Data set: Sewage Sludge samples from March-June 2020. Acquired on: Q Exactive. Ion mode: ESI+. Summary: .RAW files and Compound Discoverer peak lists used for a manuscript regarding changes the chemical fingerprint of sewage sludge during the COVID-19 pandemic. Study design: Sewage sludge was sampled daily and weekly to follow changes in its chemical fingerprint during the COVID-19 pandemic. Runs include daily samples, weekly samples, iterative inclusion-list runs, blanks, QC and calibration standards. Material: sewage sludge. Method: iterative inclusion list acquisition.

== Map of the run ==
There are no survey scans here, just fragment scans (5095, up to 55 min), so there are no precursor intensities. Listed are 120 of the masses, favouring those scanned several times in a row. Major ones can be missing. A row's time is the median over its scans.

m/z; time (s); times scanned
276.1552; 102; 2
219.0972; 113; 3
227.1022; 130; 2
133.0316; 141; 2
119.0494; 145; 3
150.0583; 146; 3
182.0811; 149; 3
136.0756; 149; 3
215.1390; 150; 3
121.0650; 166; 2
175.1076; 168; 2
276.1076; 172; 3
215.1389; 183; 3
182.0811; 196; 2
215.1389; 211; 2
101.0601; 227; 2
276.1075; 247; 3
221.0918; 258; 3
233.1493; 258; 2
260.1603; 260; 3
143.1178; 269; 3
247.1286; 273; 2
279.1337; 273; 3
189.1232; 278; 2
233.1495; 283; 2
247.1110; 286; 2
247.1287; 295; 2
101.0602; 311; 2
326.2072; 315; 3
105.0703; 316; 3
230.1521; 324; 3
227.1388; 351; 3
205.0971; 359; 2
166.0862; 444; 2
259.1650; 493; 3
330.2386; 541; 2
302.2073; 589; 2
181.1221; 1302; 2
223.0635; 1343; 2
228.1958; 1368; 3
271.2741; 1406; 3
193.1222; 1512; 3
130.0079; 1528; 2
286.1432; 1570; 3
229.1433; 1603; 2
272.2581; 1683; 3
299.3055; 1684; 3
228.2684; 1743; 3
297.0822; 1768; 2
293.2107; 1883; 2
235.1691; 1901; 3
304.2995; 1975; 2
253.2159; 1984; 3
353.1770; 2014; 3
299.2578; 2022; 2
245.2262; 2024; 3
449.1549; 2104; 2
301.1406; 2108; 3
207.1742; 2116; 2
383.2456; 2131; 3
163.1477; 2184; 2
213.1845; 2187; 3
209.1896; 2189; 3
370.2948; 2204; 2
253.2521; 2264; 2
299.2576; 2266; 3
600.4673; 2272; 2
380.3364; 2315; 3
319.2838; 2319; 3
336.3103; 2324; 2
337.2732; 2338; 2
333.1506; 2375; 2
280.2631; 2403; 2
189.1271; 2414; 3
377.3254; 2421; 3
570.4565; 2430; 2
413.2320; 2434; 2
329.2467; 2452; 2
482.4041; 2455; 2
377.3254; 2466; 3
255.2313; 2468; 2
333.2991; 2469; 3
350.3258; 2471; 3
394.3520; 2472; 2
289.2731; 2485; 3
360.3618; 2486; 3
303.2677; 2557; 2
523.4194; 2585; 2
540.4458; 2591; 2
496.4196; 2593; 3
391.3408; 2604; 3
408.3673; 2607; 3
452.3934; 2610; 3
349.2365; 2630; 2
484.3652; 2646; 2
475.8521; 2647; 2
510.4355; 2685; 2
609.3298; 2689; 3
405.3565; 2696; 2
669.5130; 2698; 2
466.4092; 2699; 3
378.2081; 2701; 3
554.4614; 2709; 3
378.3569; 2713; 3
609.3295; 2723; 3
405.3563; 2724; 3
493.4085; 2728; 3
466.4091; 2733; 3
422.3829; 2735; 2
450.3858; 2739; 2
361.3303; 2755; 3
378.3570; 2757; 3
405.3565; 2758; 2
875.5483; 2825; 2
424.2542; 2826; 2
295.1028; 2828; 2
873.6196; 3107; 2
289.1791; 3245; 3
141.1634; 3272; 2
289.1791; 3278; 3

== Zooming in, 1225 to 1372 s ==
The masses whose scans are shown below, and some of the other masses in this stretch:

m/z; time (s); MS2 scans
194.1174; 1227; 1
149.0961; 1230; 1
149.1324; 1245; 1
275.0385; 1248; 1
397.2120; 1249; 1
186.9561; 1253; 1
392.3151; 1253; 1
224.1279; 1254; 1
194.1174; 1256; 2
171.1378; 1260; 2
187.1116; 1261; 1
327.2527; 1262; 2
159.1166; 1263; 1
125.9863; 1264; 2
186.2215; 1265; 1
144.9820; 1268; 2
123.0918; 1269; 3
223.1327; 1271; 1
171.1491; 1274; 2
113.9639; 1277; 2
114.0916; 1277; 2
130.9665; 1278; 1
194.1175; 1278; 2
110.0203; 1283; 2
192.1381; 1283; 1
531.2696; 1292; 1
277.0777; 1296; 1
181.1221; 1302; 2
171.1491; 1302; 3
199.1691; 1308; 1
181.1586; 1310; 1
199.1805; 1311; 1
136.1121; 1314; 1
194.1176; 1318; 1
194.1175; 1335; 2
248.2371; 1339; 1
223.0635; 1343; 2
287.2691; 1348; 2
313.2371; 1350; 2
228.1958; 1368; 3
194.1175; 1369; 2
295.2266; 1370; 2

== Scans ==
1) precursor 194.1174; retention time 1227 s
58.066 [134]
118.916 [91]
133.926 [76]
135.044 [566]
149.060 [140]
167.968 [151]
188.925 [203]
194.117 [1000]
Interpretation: The ion is C11H16NO2+.
Chance of each structure for C11H15NO2 [M+H]+: 3,4-Methylenedioxy-N-methylamphetamine (MDMA), CNC(C)Cc1ccc2c(c1)OCO2 0.42; 1,3-Benzodioxolylbutanamine, CCC(N)Cc1ccc2c(c1)OCO2 0.07; Lobivine, CN(C)CCc1ccc2c(c1)OCO2 0.06; 3,4-Methylenedioxyphentermine, CC(C)(N)Cc1ccc2c(c1)OCO2 0.04; other 0.41
Assigned peaks: 194.117 C11H16NO2+ precursor; 149.060 C9H9O2+ (C2H7N lost); 135.044 C8H7O2+ (C3H9N lost); 58.066 C3H8N+ (C8H8O2 lost)

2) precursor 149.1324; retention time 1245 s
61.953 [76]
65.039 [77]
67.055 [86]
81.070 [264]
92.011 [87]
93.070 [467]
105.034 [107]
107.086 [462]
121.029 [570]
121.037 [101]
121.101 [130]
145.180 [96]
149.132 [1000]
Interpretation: The ion is C11H17+.
Assigned peaks: 149.132 C11H17+ precursor; 121.101 C9H13+ (C2H4 lost); 107.086 C8H11+ (C3H6 lost); 93.070 C7H9+ (C4H8 lost); 81.070 C6H9+ (C5H8 lost); 67.055 C5H7+ (C6H10 lost); 65.039 C5H5+ (C6H12 lost)

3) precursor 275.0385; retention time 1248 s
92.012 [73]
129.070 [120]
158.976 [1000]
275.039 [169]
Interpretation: Best ion formula, uncertain: C16H13Cl2+.
Assigned peaks: 275.039 C16H13Cl2+ precursor; 158.976 C7H5Cl2+ (C9H8 lost); 129.070 C10H9+ (C6H4Cl2 lost)

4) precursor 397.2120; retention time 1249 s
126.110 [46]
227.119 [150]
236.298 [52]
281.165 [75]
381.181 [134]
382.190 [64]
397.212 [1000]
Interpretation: Tentatively CCC1CN2CCc3c([nH]c4cccc(OC)c34)C2=CC1C(=COC)C(=O)OC (C23H28N2O4, [M+H]+).
Chance of each structure for C23H28N2O4 [M+H]+: CCC1CN2CCc3c([nH]c4cccc(OC)c34)C2=CC1C(=COC)C(=O)OC 0.55; other 0.45
Assigned peaks: 397.212 C23H29N2O4+ precursor; 382.190 C22H26N2O4+•; 281.165 C18H21N2O+ (C5H8O3 lost); 227.119 C14H15N2O+ (C9H14O3 lost)

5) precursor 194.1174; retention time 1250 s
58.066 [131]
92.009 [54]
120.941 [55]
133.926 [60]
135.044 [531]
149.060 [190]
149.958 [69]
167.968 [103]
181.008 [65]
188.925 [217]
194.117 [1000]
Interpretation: The ion is C11H16NO2+.
Chance of each structure for C11H15NO2 [M+H]+: 3,4-Methylenedioxy-N-methylamphetamine (MDMA), CNC(C)Cc1ccc2c(c1)OCO2 0.42; 1,3-Benzodioxolylbutanamine, CCC(N)Cc1ccc2c(c1)OCO2 0.07; Lobivine, CN(C)CCc1ccc2c(c1)OCO2 0.06; 3,4-Methylenedioxyphentermine, CC(C)(N)Cc1ccc2c(c1)OCO2 0.04; other 0.41
Assigned peaks: 194.117 C11H16NO2+ precursor; 149.060 C9H9O2+ (C2H7N lost); 135.044 C8H7O2+ (C3H9N lost); 58.066 C3H8N+ (C8H8O2 lost)

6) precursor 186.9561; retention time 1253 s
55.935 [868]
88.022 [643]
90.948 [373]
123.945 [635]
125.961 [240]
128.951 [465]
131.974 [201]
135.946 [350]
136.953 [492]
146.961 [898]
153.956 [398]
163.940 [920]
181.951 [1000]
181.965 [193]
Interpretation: Reads as inorganic or metal-containing ion.

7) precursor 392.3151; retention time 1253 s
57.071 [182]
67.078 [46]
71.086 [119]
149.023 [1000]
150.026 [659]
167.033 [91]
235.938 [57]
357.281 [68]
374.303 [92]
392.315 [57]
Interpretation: The ion is C24H42NO3+. A better scan would help confirm this.
Assigned peaks: 392.315 C24H42NO3+ precursor; 357.281 C24H37O2+ (H2O + NH3 lost); 149.023 C8H5O3+; 71.086 C5H11+; 57.071 C4H9+

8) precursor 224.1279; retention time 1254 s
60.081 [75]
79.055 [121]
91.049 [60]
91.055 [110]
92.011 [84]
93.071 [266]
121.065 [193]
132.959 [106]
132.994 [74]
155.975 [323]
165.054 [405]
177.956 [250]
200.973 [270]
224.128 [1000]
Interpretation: Best ion formula, uncertain: C12H18NO3+.
Assigned peaks: 224.128 C12H18NO3+ precursor; 165.054 C9H9O3+ (C3H9N lost); 121.065 C8H9O+ (C4H9NO2 lost); 93.071 C7H9+ (C5H9NO3 lost); 91.055 C7H7+ (C5H11NO3 lost); 79.055 C6H7+ (C6H11NO3 lost); 60.081 C3H10N+ (C9H8O3 lost)

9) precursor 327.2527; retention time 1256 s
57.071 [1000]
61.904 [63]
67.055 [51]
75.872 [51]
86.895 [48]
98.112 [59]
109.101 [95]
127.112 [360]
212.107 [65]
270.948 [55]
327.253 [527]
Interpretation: Best ion formula, uncertain: C19H35O4+.
Assigned peaks: 327.253 C19H35O4+ precursor; 127.112 C8H15O+; 109.101 C8H13+; 67.055 C5H7+; 57.071 C4H9+

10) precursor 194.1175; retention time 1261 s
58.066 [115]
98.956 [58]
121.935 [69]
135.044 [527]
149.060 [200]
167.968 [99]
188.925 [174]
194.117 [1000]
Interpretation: The ion is C11H16NO2+.
Chance of each structure for C11H15NO2 [M+H]+: 3,4-Methylenedioxy-N-methylamphetamine (MDMA), CNC(C)Cc1ccc2c(c1)OCO2 0.42; 1,3-Benzodioxolylbutanamine, CCC(N)Cc1ccc2c(c1)OCO2 0.07; Lobivine, CN(C)CCc1ccc2c(c1)OCO2 0.06; 3,4-Methylenedioxyphentermine, CC(C)(N)Cc1ccc2c(c1)OCO2 0.04; other 0.41
Assigned peaks: 194.117 C11H16NO2+ precursor; 149.060 C9H9O2+ (C2H7N lost); 135.044 C8H7O2+ (C3H9N lost); 58.066 C3H8N+ (C8H8O2 lost)

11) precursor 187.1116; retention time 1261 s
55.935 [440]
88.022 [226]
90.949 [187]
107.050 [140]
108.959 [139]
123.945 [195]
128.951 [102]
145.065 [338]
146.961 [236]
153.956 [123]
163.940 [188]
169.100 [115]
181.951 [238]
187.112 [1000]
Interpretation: Best ion formula, uncertain: C13H15O+. The call may need more than this one scan.

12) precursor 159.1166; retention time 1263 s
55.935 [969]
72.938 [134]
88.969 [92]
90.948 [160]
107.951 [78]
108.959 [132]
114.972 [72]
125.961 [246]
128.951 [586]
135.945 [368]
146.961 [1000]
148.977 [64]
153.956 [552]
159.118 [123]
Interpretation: Reads as inorganic or metal-containing ion.

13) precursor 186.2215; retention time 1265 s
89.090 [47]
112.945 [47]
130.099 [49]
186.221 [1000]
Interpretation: Best ion formula, uncertain: C12H28N+.

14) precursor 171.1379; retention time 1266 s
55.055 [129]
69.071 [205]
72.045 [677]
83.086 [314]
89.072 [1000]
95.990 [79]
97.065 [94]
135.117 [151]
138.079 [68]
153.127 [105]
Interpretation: C10H19O2+; most likely C10H18O2 as [M+H]+. No structure assigned.

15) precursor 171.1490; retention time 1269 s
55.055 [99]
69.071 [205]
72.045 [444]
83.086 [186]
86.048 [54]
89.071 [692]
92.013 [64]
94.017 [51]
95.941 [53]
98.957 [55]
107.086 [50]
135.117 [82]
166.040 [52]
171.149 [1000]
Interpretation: Tentatively 3-Cyclohexyl-1,1-dimethylurea, CN(C)C(=O)NC1CCCCC1 (C9H18N2O, [M+H]+).
Chance of each structure for C9H18N2O [M+H]+: 3-Cyclohexyl-1,1-dimethylurea, CN(C)C(=O)NC1CCCCC1 0.59; other 0.41
Assigned peaks: 171.149 C9H19N2O+ precursor; 107.086 C8H11+; 89.071 C3H9N2O+ (C6H10 lost); 83.086 C6H11+ (C3H8N2O lost); 72.045 C3H6NO+ (C6H13N lost); 69.071 C5H9+ (C4H10N2O lost); 55.055 C4H7+ (C5H12N2O lost)

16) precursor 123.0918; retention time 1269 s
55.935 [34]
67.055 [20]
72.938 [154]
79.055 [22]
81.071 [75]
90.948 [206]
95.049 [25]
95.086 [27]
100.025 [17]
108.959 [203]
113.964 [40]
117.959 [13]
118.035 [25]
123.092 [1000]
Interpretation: Best ion formula, uncertain: C7H11N2+. The call may need more than this one scan.

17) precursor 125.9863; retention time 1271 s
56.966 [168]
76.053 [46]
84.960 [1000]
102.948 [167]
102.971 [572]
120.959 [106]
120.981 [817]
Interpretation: Reads as inorganic or metal-containing ion.

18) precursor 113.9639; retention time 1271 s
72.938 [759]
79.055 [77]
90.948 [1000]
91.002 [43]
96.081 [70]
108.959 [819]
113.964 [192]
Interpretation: Reads as iron adduct ion (FeC2H4NO+).

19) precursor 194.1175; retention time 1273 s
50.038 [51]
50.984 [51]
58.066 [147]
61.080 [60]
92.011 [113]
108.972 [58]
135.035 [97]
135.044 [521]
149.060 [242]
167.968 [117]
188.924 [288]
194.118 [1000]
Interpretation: The ion is C11H16NO2+.
Chance of each structure for C11H15NO2 [M+H]+: 3,4-Methylenedioxy-N-methylamphetamine (MDMA), CNC(C)Cc1ccc2c(c1)OCO2 0.41; 1,3-Benzodioxolylbutanamine, CCC(N)Cc1ccc2c(c1)OCO2 0.07; Lobivine, CN(C)CCc1ccc2c(c1)OCO2 0.06; 3,4-Methylenedioxyphentermine, CC(C)(N)Cc1ccc2c(c1)OCO2 0.04; other 0.42
Assigned peaks: 194.118 C11H16NO2+ precursor; 149.060 C9H9O2+ (C2H7N lost); 135.044 C8H7O2+ (C3H9N lost); 58.066 C3H8N+ (C8H8O2 lost)

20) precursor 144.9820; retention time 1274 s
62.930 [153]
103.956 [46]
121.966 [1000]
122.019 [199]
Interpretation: Reads as inorganic or metal-containing ion.

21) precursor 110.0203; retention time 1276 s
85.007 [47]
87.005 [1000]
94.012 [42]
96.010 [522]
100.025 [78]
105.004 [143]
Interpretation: Reads as inorganic or metal-containing ion.

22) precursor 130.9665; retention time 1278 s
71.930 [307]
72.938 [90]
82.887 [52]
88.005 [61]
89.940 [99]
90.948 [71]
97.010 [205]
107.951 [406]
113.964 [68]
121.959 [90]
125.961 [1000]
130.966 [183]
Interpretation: Reads as inorganic or metal-containing ion.

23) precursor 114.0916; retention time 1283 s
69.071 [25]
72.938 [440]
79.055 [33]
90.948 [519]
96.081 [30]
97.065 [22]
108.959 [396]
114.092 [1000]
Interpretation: Best ion formula, uncertain: C6H12NO+. Some main peaks are unassigned, so the spectrum may be mixed.

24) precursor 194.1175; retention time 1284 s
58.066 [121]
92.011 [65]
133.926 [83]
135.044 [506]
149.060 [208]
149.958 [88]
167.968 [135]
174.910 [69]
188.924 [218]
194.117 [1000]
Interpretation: The ion is C11H16NO2+.
Chance of each structure for C11H15NO2 [M+H]+: 3,4-Methylenedioxy-N-methylamphetamine (MDMA), CNC(C)Cc1ccc2c(c1)OCO2 0.42; 1,3-Benzodioxolylbutanamine, CCC(N)Cc1ccc2c(c1)OCO2 0.07; Lobivine, CN(C)CCc1ccc2c(c1)OCO2 0.06; 3,4-Methylenedioxyphentermine, CC(C)(N)Cc1ccc2c(c1)OCO2 0.04; other 0.41
Assigned peaks: 194.117 C11H16NO2+ precursor; 149.060 C9H9O2+ (C2H7N lost); 135.044 C8H7O2+ (C3H9N lost); 58.066 C3H8N+ (C8H8O2 lost)

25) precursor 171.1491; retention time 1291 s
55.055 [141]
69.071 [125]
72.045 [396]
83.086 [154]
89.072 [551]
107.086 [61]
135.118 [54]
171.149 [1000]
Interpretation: C9H19N2O+; most likely C9H18N2O as [M+H]+. No structure assigned.
Chance of each structure for C9H18N2O [M+H]+: 3-Cyclohexyl-1,1-dimethylurea, CN(C)C(=O)NC1CCCCC1 0.49; other 0.51
Assigned peaks: 171.149 C9H19N2O+ precursor; 107.086 C8H11+; 89.072 C3H9N2O+ (C6H10 lost); 83.086 C6H11+ (C3H8N2O lost); 72.045 C3H6NO+ (C6H13N lost); 69.071 C5H9+ (C4H10N2O lost); 55.055 C4H7+ (C5H12N2O lost)

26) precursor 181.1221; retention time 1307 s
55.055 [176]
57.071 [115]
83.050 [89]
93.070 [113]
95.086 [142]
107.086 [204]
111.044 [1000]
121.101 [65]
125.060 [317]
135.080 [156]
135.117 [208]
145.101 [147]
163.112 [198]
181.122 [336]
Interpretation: The ion is C11H17O2+.
Assigned peaks: 181.122 C11H17O2+ precursor; 163.112 C11H15O+ (H2O lost); 145.101 C11H13+ (2 H2O lost); 135.117 C10H15+ (CH2O2 lost); 135.080 C9H11O+ (C2H6O lost); 125.060 C7H9O2+ (C4H8 lost); 121.101 C9H13+ (C2H4O2 lost); 111.044 C6H7O2+ (C5H10 lost); 107.086 C8H11+ (C3H6O2 lost); 95.086 C7H11+ (C4H6O2 lost); 93.070 C7H9+ (C4H8O2 lost); 83.050 C5H7O+ (C6H10O lost); 57.071 C4H9+ (C7H8O2 lost); 55.055 C4H7+ (C7H10O2 lost)

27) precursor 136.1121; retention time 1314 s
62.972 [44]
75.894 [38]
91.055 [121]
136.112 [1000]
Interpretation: The ion is C9H14N+.
Assigned peaks: 136.112 C9H14N+ precursor; 91.055 C7H7+ (C2H7N lost)

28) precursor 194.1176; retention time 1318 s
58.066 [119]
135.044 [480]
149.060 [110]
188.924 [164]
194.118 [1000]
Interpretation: The ion is C11H16NO2+.
Chance of each structure for C11H15NO2 [M+H]+: 3,4-Methylenedioxy-N-methylamphetamine (MDMA), CNC(C)Cc1ccc2c(c1)OCO2 0.42; 1,3-Benzodioxolylbutanamine, CCC(N)Cc1ccc2c(c1)OCO2 0.07; Lobivine, CN(C)CCc1ccc2c(c1)OCO2 0.06; 3,4-Methylenedioxyphentermine, CC(C)(N)Cc1ccc2c(c1)OCO2 0.04; other 0.41
Assigned peaks: 194.118 C11H16NO2+ precursor; 149.060 C9H9O2+ (C2H7N lost); 135.044 C8H7O2+ (C3H9N lost); 58.066 C3H8N+ (C8H8O2 lost)

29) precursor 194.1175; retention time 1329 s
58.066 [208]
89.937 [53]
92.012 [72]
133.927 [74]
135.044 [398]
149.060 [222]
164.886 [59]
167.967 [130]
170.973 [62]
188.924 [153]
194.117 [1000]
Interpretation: The ion is C11H16NO2+.
Chance of each structure for C11H15NO2 [M+H]+: 3,4-Methylenedioxy-N-methylamphetamine (MDMA), CNC(C)Cc1ccc2c(c1)OCO2 0.41; 1,3-Benzodioxolylbutanamine, CCC(N)Cc1ccc2c(c1)OCO2 0.07; Lobivine, CN(C)CCc1ccc2c(c1)OCO2 0.06; 3,4-Methylenedioxyphentermine, CC(C)(N)Cc1ccc2c(c1)OCO2 0.04; other 0.42
Assigned peaks: 194.117 C11H16NO2+ precursor; 149.060 C9H9O2+ (C2H7N lost); 135.044 C8H7O2+ (C3H9N lost); 58.066 C3H8N+ (C8H8O2 lost)

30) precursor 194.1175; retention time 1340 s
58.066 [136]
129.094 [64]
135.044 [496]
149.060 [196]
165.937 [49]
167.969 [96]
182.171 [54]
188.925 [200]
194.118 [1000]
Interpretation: The ion is C11H16NO2+.
Chance of each structure for C11H15NO2 [M+H]+: 3,4-Methylenedioxy-N-methylamphetamine (MDMA), CNC(C)Cc1ccc2c(c1)OCO2 0.42; 1,3-Benzodioxolylbutanamine, CCC(N)Cc1ccc2c(c1)OCO2 0.07; Lobivine, CN(C)CCc1ccc2c(c1)OCO2 0.06; 3,4-Methylenedioxyphentermine, CC(C)(N)Cc1ccc2c(c1)OCO2 0.04; other 0.41
Assigned peaks: 194.118 C11H16NO2+ precursor; 149.060 C9H9O2+ (C2H7N lost); 135.044 C8H7O2+ (C3H9N lost); 58.066 C3H8N+ (C8H8O2 lost)

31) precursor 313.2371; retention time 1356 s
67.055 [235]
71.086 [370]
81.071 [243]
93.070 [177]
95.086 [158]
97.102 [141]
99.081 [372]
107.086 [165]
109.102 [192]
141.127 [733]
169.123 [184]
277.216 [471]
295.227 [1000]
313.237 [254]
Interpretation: Level 3: related to FA 18:2;O, with +O (+15.9949 Da). Formula C18H32O4, [M+H]+. Treat the relationship as a lead only.
Assigned peaks: 313.237 C18H33O4+ precursor; 295.227 C18H31O3+ (H2O lost); 277.216 C18H29O2+ (2 H2O lost); 169.123 C10H17O2+ (C8H16O2 lost); 109.102 C8H13+; 107.086 C8H11+; 99.081 C6H11O+; 97.102 C7H13+; 95.086 C7H11+; 93.070 C7H9+; 81.071 C6H9+; 71.086 C5H11+; 67.055 C5H7+

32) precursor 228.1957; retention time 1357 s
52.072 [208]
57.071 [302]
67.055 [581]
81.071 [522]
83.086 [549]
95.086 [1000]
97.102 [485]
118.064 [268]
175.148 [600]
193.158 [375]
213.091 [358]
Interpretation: The ion is C13H26NO2+.
Chance of each structure for C13H22O2 [M+NH4]+: [(2E,5Z)-undeca-2,5-dienyl] acetate, CCCCCC=CCC=CCOC(C)=O 0.18; [(E)-dec-2-enyl] prop-2-enoate, C=CC(=O)OCC=CCCCCCCC 0.09; Hydroxymethylpentylcyclohexenecarboxaldehyde, CC(C)(O)CCCC1=CCC(C=O)CC1 0.03; other 0.70
Assigned peaks: 175.148 C13H19+ (2 H2O + NH3 lost); 97.102 C7H13+ (C6H13NO2 lost); 95.086 C7H11+ (C6H15NO2 lost); 83.086 C6H11+ (C7H15NO2 lost); 81.071 C6H9+ (C7H17NO2 lost); 67.055 C5H7+ (C8H19NO2 lost); 57.071 C4H9+ (C9H17NO2 lost)

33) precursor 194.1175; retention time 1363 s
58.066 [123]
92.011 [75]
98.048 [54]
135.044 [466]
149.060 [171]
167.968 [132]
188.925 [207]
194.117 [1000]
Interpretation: The ion is C11H16NO2+.
Chance of each structure for C11H15NO2 [M+H]+: 3,4-Methylenedioxy-N-methylamphetamine (MDMA), CNC(C)Cc1ccc2c(c1)OCO2 0.42; 1,3-Benzodioxolylbutanamine, CCC(N)Cc1ccc2c(c1)OCO2 0.07; Lobivine, CN(C)CCc1ccc2c(c1)OCO2 0.06; 3,4-Methylenedioxyphentermine, CC(C)(N)Cc1ccc2c(c1)OCO2 0.04; other 0.41
Assigned peaks: 194.117 C11H16NO2+ precursor; 149.060 C9H9O2+ (C2H7N lost); 135.044 C8H7O2+ (C3H9N lost); 58.066 C3H8N+ (C8H8O2 lost)

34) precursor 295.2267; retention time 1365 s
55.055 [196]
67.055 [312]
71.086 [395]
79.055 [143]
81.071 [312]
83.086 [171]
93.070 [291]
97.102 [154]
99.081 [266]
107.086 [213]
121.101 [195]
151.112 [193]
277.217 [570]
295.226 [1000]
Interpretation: The ion is C18H31O3+.
Assigned peaks: 295.226 C18H31O3+ precursor; 277.217 C18H29O2+ (H2O lost); 151.112 C10H15O+ (C8H16O2 lost); 121.101 C9H13+ (C9H18O3 lost); 107.086 C8H11+ (C10H20O3 lost); 99.081 C6H11O+ (C12H20O2 lost); 97.102 C7H13+ (C11H18O3 lost); 93.070 C7H9+; 83.086 C6H11+; 81.071 C6H9+; 79.055 C6H7+; 71.086 C5H11+; 67.055 C5H7+; 55.055 C4H7+

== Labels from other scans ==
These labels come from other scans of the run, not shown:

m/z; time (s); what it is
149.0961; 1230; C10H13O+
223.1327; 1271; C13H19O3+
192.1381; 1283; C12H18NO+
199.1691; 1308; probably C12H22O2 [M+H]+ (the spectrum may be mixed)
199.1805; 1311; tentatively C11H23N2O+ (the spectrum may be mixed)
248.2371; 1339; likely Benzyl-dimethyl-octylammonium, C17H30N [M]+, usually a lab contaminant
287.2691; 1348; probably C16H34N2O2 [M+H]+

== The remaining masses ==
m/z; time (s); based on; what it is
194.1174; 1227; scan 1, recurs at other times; C11H16NO2+ (perhaps background, or a peak's tail)
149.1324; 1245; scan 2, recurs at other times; C11H17+ (perhaps background, or a peak's tail)
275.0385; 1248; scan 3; tentatively C16H13Cl2+
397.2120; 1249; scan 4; tentatively CCC1CN2CCc3c([nH]c4cccc(OC)c34)C2=CC1C(=COC)C(=O)OC, C23H28N2O4 [M+H]+
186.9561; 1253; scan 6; probably an inorganic or metal-containing ion
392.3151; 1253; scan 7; probably C24H42NO3+
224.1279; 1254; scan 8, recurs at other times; tentatively C12H18NO3+ (perhaps background, or a peak's tail)
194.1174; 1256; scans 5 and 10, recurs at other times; C11H16NO2+ (perhaps background, or a peak's tail)
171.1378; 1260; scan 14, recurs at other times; probably C10H18O2 [M+H]+ (perhaps background, or a peak's tail)
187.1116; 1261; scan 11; tentatively C13H15O+
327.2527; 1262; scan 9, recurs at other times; tentatively C19H35O4+ (perhaps background, or a peak's tail)
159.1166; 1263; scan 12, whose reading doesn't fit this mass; unassigned
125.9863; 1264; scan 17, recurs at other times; probably an inorganic or metal-containing ion (perhaps background, or a peak's tail)
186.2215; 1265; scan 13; tentatively C12H28N+
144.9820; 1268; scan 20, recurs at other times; probably an inorganic or metal-containing ion (perhaps background, or a peak's tail)
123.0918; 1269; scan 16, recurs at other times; tentatively C7H11N2+ (perhaps background, or a peak's tail)
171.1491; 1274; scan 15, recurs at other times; tentatively 3-Cyclohexyl-1,1-dimethylurea, C9H18N2O [M+H]+ (perhaps background, or a peak's tail)
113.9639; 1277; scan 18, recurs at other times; probably an iron adduct ion (perhaps background, or a peak's tail)
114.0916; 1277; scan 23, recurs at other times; tentatively C6H12NO+ (the spectrum may be mixed) (perhaps background, or a peak's tail)
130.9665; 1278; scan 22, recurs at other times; probably an inorganic or metal-containing ion (perhaps background, or a peak's tail)
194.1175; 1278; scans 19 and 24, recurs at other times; C11H16NO2+ (perhaps background, or a peak's tail)
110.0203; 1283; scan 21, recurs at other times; probably an inorganic or metal-containing ion (perhaps background, or a peak's tail)
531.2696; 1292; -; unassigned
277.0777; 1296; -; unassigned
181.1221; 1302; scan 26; C11H17O2+
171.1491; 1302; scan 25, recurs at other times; probably C9H18N2O [M+H]+ (perhaps background, or a peak's tail)
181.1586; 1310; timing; probably [M+H-H2O]+ of the molecule that gives 199.1691 (C12H22O2)
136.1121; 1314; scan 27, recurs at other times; C9H14N+ (perhaps background, or a peak's tail)
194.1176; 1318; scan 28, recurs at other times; C11H16NO2+ (perhaps background, or a peak's tail)
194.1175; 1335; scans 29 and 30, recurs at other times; C11H16NO2+ (perhaps background, or a peak's tail)
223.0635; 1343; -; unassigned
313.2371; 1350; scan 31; probably C18H32O4 [M+H]+
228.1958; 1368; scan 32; C13H26NO2+
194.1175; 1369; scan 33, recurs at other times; C11H16NO2+ (perhaps background, or a peak's tail)
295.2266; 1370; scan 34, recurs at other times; C18H31O3+ (perhaps background, or a peak's tail)

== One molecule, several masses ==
- At 1308 s, 2 masses probably come from one molecule, C12H22O2: 199.1691 [M+H]+ and 181.1586 [M+H-H2O]+.